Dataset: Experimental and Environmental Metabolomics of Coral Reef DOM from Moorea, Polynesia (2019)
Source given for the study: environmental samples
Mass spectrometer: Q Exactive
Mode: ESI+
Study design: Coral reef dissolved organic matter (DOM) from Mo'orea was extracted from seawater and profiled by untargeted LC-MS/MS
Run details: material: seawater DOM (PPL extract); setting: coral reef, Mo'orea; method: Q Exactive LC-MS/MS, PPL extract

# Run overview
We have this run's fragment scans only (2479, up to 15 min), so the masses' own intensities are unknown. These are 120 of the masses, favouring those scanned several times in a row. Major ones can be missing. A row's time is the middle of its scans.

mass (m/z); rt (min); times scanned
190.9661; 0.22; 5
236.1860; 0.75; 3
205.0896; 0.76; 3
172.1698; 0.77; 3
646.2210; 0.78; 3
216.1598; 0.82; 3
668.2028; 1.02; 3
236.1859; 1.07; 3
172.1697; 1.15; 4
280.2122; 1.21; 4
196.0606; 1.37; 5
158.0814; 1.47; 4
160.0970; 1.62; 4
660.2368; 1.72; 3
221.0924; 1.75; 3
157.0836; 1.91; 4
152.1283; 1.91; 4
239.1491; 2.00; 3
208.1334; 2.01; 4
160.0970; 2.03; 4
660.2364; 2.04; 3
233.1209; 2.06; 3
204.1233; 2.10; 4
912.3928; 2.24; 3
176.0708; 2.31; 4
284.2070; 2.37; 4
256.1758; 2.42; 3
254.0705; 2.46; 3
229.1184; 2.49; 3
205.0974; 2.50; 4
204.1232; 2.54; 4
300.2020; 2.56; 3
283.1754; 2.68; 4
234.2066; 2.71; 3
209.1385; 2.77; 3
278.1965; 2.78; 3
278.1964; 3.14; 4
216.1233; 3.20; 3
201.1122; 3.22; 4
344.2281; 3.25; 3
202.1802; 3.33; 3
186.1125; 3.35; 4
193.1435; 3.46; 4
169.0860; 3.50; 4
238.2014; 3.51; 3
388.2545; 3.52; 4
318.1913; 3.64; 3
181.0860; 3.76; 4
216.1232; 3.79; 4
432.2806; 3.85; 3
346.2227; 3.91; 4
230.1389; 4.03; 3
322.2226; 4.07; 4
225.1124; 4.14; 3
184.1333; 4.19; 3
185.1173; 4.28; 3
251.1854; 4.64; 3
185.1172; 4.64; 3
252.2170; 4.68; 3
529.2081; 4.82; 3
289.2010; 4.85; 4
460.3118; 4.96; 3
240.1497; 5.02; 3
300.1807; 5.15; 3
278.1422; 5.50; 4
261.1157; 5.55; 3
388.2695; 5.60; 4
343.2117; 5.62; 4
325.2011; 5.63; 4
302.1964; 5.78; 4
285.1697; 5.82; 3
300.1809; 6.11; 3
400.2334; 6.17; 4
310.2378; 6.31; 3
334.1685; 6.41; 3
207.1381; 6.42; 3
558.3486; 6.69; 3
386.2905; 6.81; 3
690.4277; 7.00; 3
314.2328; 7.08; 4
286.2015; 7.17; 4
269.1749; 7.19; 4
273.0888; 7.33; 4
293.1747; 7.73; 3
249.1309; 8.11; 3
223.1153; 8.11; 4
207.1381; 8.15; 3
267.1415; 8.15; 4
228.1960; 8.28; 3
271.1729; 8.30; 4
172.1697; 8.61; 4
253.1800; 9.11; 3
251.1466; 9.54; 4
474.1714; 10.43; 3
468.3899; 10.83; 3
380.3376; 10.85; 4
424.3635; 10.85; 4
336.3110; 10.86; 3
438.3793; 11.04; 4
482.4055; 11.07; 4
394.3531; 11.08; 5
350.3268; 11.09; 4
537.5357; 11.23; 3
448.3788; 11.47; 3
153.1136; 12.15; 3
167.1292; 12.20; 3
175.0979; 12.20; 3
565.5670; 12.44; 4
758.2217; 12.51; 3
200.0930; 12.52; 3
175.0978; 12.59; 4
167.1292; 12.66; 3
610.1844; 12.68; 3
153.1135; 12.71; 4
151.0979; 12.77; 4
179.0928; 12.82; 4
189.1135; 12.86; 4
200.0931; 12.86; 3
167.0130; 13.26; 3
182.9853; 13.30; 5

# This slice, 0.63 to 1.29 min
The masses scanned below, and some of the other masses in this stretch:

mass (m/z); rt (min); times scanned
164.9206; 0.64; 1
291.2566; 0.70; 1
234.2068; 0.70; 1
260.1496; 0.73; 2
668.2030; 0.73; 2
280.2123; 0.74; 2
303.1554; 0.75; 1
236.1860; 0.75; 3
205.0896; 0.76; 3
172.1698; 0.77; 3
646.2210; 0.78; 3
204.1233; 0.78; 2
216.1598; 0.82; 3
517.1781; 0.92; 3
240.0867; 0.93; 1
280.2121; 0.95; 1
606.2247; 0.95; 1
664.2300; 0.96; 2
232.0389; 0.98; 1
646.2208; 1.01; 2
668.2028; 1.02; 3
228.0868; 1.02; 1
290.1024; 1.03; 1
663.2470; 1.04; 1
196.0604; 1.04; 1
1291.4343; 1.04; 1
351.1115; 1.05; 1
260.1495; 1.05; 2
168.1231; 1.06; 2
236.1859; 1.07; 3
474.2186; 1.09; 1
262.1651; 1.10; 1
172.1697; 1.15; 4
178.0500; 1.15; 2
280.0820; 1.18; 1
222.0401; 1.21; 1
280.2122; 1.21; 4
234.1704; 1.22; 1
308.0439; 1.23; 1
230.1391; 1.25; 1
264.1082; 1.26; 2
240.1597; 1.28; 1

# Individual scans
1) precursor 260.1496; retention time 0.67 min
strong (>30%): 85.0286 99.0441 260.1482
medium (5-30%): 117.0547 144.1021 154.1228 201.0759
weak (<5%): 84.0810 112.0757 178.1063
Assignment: CAR 5:1;O, C12H21NO5, [M+H]+; acylcarnitine by its class-specific fragments.
Peak assignments:
  85.0286: C4H5O2+
  99.0441: C5H7O2+
  112.0757: C6H10NO+
  117.0547: C5H9O3+
  144.1021: C7H14NO2+
  154.1228: C9H16NO+
  201.0759: C9H13O5+ (C3H9N lost)
  260.1482: precursor

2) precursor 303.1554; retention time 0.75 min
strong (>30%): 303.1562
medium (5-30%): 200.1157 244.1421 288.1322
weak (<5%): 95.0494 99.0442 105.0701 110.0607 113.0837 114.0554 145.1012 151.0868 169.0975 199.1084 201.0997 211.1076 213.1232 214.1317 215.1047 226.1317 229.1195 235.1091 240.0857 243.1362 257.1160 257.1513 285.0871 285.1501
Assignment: Likely formula C13H22N2O6 ([M+H]+, ion C13H23N2O6+). Confidence 0.99.
Chance of each structure for C13H22N2O6 [M+H]+:
  Palythinol, COC1=C(NC(C)CO)CC(O)(CO)CC1=NCC(=O)O (20%)
  COC1=C(NCC(C)O)CC(O)(CO)CC1=NCC(=O)O (8%)
  COC1=C(NCCO)CC(O)(CO)CC1=[N+](C)CC(=O)[O-] (7%)
  CN=C1CC(O)(CO)CC(NC(C(=O)O)C(C)O)=C1OC (6%)
  something else (59%)
Peak assignments:
  199.1084: C9H15N2O3+
  211.1076: C10H15N2O3+ (C3H8O3 lost)
  213.1232: C10H17N2O3+ (C3H6O3 lost)
  226.1317: C11H18N2O3+•
  288.1322: C12H20N2O6+•
  303.1562: precursor

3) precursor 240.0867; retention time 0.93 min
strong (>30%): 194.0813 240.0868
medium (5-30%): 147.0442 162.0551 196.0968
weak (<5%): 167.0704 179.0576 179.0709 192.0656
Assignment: Likely formula C11H13NO5 ([M+H]+, ion C11H14NO5+). Confidence 0.98.
Peak assignments:
  147.0442: C9H7O2+ (C2H7NO3 lost)
  162.0551: C9H8NO2+ (C2H6O3 lost)
  167.0704: C9H11O3+ (C2H3NO2 lost)
  194.0813: C10H12NO3+ (CH2O2 lost)
  196.0968: C10H14NO3+ (CO2 lost)
  240.0868: precursor

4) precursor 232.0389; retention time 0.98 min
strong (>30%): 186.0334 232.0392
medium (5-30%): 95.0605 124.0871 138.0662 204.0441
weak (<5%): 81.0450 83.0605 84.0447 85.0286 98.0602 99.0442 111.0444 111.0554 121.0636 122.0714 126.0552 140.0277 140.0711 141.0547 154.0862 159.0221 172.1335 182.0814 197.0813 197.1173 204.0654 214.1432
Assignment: Likely formula C7H9N3O4S ([M+H]+, ion C7H10N3O4S+). Confidence 0.78.
Peak assignments:
  83.0605: C4H7N2+
  85.0286: C4H5O2+
  95.0605: C5H7N2+
  111.0554: C5H7N2O+
  122.0714: C6H8N3+
  124.0871: C6H10N3+
  138.0662: C6H8N3O+ (CH2O3S lost)
  140.0277: C5H6N3S+ (C2H4O4 lost)
  159.0221: C5H7N2O2S+ (C2H3NO2 lost)
  186.0334: C6H8N3O2S+ (CH2O2 lost)
  204.0441: C6H10N3O3S+ (CO lost)
  232.0392: precursor

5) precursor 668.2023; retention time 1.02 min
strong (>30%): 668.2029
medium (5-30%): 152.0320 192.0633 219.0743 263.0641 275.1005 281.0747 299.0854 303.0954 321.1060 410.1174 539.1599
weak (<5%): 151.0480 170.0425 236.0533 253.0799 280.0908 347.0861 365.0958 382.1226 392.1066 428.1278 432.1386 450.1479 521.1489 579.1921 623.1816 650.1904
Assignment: Ion formula C25H35N5NaO15+; adduct and structure open. Another ion of the same compound would help confirm this. Confidence 0.95.
Peak assignments:
  151.0480: C5H8N2NaO2+
  152.0320: C5H7NNaO3+
  170.0425: C5H9NNaO4+
  192.0633: C8H11NNaO3+
  219.0743: C9H12N2NaO3+
  236.0533: C9H11NNaO5+
  253.0799: C9H14N2NaO5+
  263.0641: C10H12N2NaO5+
  275.1005: C12H16N2NaO4+
  280.0908: C10H15N3NaO5+
  281.0747: C10H14N2NaO6+
  303.0954: C13H16N2NaO5+
  321.1060: C13H18N2NaO6+
  365.0958: C14H18N2NaO8+
  382.1226: C14H21N3NaO8+
  392.1066: C15H19N3NaO8+
  410.1174: C15H21N3NaO9+
  428.1278: C15H23N3NaO10+
  432.1386: C18H23N3NaO8+
  539.1599: C20H28N4NaO12+
  579.1921: C23H32N4NaO12+ (C2H3NO3 lost)
  623.1816: C24H32N4NaO14+ (CH3NO lost)
  650.1904: C25H33N5NaO14+ (H2O lost)
  668.2029: precursor

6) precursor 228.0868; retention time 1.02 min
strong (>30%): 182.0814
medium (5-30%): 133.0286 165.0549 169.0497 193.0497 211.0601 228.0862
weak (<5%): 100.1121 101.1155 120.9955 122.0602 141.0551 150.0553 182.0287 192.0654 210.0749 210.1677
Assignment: Likely formula C10H13NO5 ([M+H]+, ion C10H14NO5+). Confidence 1.00.
Peak assignments:
  133.0286: C8H5O2+
  165.0549: C9H9O3+ (CH5NO2 lost)
  169.0497: C8H9O4+ (C2H5NO lost)
  182.0814: C9H12NO3+ (CH2O2 lost)
  193.0497: C10H9O4+ (H2O + NH3 lost)
  211.0601: C10H11O5+ (NH3 lost)
  228.0862: precursor

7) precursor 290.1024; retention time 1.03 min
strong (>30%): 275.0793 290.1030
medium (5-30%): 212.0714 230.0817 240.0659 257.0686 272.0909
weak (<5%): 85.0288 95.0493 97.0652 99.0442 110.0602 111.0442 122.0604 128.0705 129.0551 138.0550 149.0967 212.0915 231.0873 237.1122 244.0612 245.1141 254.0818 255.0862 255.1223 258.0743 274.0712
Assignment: Ion formula C15H16NO5+; adduct and structure open. Confidence 0.97.
Peak assignments:
  85.0288: C4H5O2+
  111.0442: C6H7O2+
  212.0714: C13H10NO2+ (C2H6O3 lost)
  230.0817: C13H12NO3+ (C2H4O2 lost)
  240.0659: C14H10NO3+
  257.0686: C14H11NO4+•
  274.0712: C14H12NO5+ (CH4 lost)
  275.0793: C14H13NO5+•
  290.1030: precursor

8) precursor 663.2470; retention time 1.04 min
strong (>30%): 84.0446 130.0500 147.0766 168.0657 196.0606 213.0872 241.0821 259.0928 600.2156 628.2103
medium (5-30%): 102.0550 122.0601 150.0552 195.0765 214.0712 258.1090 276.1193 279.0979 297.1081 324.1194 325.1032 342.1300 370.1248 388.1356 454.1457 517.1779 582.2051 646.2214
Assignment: Likely formula C25H38N6O15 ([M+H]+, ion C25H39N6O15+). Confidence 0.71.
Peak assignments:
  84.0446: C4H6NO+
  102.0550: C4H8NO2+
  122.0601: C7H8NO+
  130.0500: C5H8NO3+
  147.0766: C5H11N2O3+
  150.0552: C8H8NO2+
  168.0657: C8H10NO3+
  195.0765: C9H11N2O3+
  196.0606: C9H10NO4+
  213.0872: C9H13N2O4+
  214.0712: C9H12NO5+
  241.0821: C10H13N2O5+
  258.1090: C10H16N3O5+
  259.0928: C10H15N2O6+
  276.1193: C10H18N3O6+
  279.0979: C13H15N2O5+
  297.1081: C13H17N2O6+
  324.1194: C14H18N3O6+
  325.1032: C14H17N2O7+
  342.1300: C14H20N3O7+
  370.1248: C15H20N3O8+
  388.1356: C15H22N3O9+
  454.1457: C19H24N3O10+
  517.1779: C20H29N4O12+
  582.2051: C24H32N5O12+
  600.2156: C24H34N5O13+ (CH5NO2 lost)
  628.2103: C25H34N5O14+ (H2O + NH3 lost)
  646.2214: C25H36N5O15+ (NH3 lost)

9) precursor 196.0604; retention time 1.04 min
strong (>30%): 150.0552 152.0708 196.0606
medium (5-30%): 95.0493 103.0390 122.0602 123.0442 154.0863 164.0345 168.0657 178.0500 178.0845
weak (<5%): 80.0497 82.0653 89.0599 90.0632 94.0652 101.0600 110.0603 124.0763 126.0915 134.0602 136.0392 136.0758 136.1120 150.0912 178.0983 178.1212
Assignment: Ion formula C9H10NO4+; adduct and structure open. Confidence 1.00.
Peak assignments:
  95.0493: C6H7O+
  103.0390: C4H7O3+ (C5H3NO lost)
  122.0602: C7H8NO+ (C2H2O3 lost)
  123.0442: C7H7O2+ (C2H3NO2 lost)
  136.0392: C7H6NO2+ (C2H4O2 lost)
  150.0552: C8H8NO2+ (CH2O2 lost)
  152.0708: C8H10NO2+ (CO2 lost)
  164.0345: C8H6NO3+ (CH4O lost)
  168.0657: C8H10NO3+ (CO lost)
  178.0500: C9H8NO3+ (H2O lost)
  196.0606: precursor

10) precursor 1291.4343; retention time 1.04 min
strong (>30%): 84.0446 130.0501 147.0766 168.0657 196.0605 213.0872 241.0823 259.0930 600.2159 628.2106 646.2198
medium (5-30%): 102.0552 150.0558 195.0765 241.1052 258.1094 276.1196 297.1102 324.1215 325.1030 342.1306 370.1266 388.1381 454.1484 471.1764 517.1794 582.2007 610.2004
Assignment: Possibly a dimer of the ion at 646.2198. Small ions: 168.0657 C8H10NO3+, 147.0766 C5H11N2O3+, 130.0501 C5H8NO3+, 102.0552 C4H8NO2+, 84.0446 C4H6NO+. Possible markers: 84.0446 (glutamate or glutamine fragment). No confident formula. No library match.

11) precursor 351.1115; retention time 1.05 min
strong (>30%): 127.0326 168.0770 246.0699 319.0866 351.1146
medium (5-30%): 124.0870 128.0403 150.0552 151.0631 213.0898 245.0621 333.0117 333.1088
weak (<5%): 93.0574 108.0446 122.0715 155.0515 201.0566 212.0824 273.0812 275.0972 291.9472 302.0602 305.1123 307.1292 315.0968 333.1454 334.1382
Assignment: Neutral losses: CH4O to 319.0866. Small ions: 168.0770 C7H10N3O2+, 124.0870 C6H10N3+. No confident formula. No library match.

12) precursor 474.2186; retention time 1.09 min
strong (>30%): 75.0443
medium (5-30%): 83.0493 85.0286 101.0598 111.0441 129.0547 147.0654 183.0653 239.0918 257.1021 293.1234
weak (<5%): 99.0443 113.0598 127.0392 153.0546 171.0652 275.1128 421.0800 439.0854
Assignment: Likely formula C18H32O13 ([M+NH4]+, ion C18H36NO13+). Confidence 1.00.
Peak assignments:
  75.0443: C3H7O2+
  83.0493: C5H7O+
  85.0286: C4H5O2+
  101.0598: C5H9O2+
  111.0441: C6H7O2+
  129.0547: C6H9O3+
  147.0654: C6H11O4+
  183.0653: C9H11O4+
  239.0918: C12H15O5+
  257.1021: C12H17O6+
  293.1234: C12H21O8+

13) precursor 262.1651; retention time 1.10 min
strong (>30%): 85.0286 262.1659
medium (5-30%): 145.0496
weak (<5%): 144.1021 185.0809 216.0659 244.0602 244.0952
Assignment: Level 3: CAR 5:0;O | C12H23NO5 | [M+H]+.
Peak assignments:
  85.0286: C4H5O2+
  145.0496: C6H9O4+
  185.0809: C9H13O4+
  262.1659: precursor

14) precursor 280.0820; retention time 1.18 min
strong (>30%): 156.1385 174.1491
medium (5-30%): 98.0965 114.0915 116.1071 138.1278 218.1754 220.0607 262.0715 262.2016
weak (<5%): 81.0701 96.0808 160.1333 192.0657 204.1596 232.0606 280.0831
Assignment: Neutral losses: H2O to 262.0715, C2H4O2 to 220.0607. No confident formula. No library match.

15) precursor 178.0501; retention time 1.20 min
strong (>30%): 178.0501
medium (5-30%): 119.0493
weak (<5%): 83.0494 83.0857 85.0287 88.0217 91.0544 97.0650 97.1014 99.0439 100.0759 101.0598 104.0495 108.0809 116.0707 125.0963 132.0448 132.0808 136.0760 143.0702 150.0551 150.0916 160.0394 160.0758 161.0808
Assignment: Ion formula C9H8NO3+; adduct and structure open. Another ion of the same compound would help confirm this. Confidence 0.96.
Peak assignments:
  85.0287: C4H5O2+ (C5H3NO lost)
  91.0544: C7H7+ (C2HNO3 lost)
  104.0495: C7H6N+ (C2H2O3 lost)
  119.0493: C8H7O+ (CHNO2 lost)
  132.0448: C8H6NO+ (CH2O2 lost)
  150.0551: C8H8NO2+ (CO lost)
  160.0394: C9H6NO2+ (H2O lost)
  178.0501: precursor

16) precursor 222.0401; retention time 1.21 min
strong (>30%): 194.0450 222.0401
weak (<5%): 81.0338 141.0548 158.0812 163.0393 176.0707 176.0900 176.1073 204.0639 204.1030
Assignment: Ion formula probably C10H8NO5+. Confidence 0.60.
Chance of each structure for C10H7NO5 [M+H]+:
  O=C(O)c1nc2cc3c(cc2o1)OCCO3 (5%)
  6,7-dihydroxy-4-oxo-1H-quinoline-2-carboxylic acid, O=C(O)c1cc(=O)c2cc(O)c(O)cc2[nH]1 (5%)
  something else (90%)
Peak assignments:
  163.0393: C9H7O3+ (CHNO2 lost)
  194.0450: C9H8NO4+ (CO lost)
  222.0401: precursor

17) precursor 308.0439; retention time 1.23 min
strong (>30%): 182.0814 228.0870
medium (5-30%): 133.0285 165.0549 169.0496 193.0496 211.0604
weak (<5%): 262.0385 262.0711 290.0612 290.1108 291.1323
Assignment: Likely formula C10H13NO8S ([M+H]+, ion C10H14NO8S+). Confidence 0.79.
Peak assignments:
  133.0285: C8H5O2+
  165.0549: C9H9O3+
  169.0496: C8H9O4+
  182.0814: C9H12NO3+
  211.0604: C10H11O5+ (H3NO3S lost)
  228.0870: C10H14NO5+ (SO3 lost)

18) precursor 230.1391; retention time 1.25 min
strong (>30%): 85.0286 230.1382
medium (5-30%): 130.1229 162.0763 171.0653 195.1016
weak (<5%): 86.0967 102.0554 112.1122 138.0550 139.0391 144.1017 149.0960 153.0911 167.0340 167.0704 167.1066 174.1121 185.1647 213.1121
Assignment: Fragments are those of a acylcarnitine. Mass fits CAR 4:1, C11H19NO4, as [M+H]+.
Peak assignments:
  85.0286: C4H5O2+
  130.1229: C7H16NO+
  162.0763: C6H12NO4+ (C5H8 lost)
  171.0653: C8H11O4+ (C3H9N lost)
  195.1016: C11H15O3+ (H2O + NH3 lost)
  213.1121: C11H17O4+ (NH3 lost)
  230.1382: precursor

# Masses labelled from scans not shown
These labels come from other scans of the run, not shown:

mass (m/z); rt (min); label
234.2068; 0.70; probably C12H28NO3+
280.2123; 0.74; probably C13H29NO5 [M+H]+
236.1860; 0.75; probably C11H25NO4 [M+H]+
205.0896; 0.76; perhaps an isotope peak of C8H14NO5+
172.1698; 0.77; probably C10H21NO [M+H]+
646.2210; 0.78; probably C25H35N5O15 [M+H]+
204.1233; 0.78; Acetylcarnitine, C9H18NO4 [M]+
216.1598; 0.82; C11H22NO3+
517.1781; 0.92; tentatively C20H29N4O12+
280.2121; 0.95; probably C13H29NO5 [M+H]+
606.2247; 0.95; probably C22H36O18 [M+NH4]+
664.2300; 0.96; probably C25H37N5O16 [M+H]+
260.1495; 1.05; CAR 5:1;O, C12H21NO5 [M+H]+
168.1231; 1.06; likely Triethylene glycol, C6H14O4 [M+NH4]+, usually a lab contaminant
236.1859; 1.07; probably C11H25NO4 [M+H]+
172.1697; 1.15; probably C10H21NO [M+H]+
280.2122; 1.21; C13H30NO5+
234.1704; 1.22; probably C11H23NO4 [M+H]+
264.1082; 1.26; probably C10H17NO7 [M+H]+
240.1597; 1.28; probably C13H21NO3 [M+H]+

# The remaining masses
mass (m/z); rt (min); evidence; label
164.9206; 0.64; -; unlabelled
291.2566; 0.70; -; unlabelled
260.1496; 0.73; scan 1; CAR 5:1;O, C12H21NO5 [M+H]+
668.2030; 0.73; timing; probably [M+Na]+ of the molecule that gives 646.2210 (C25H35N5O15)
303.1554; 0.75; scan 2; probably C13H22N2O6 [M+H]+
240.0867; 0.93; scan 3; probably C11H13NO5 [M+H]+
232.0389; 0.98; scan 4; probably C7H9N3O4S [M+H]+
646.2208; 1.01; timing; probably [M+H-NH3]+ of the molecule that gives 663.2470 (C25H38N6O15)
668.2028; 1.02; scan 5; probably C25H35N5NaO15+
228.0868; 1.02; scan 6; probably C10H13NO5 [M+H]+
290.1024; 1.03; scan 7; C15H16NO5+
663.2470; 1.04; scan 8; probably C25H38N6O15 [M+H]+
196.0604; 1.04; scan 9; C9H10NO4+
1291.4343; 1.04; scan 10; unlabelled
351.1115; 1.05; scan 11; unlabelled
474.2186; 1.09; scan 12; probably C18H32O13 [M+NH4]+
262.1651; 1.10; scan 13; CAR 5:0;O, C12H23NO5 [M+H]+
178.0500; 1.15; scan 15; probably C9H8NO3+
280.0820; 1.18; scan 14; unlabelled
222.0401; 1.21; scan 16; tentatively C10H8NO5+
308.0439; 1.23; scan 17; probably C10H13NO8S [M+H]+
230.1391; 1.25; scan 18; CAR 4:1, C11H19NO4 [M+H]+

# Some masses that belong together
- At 0.78 min, 2 masses probably come from one molecule, C25H35N5O15: 646.2210 [M+H]+ and 668.2030 [M+Na]+.
- At 1.04 min, 2 masses probably come from one molecule, C25H38N6O15: 663.2470 [M+H]+ and 646.2208 [M+H-NH3]+.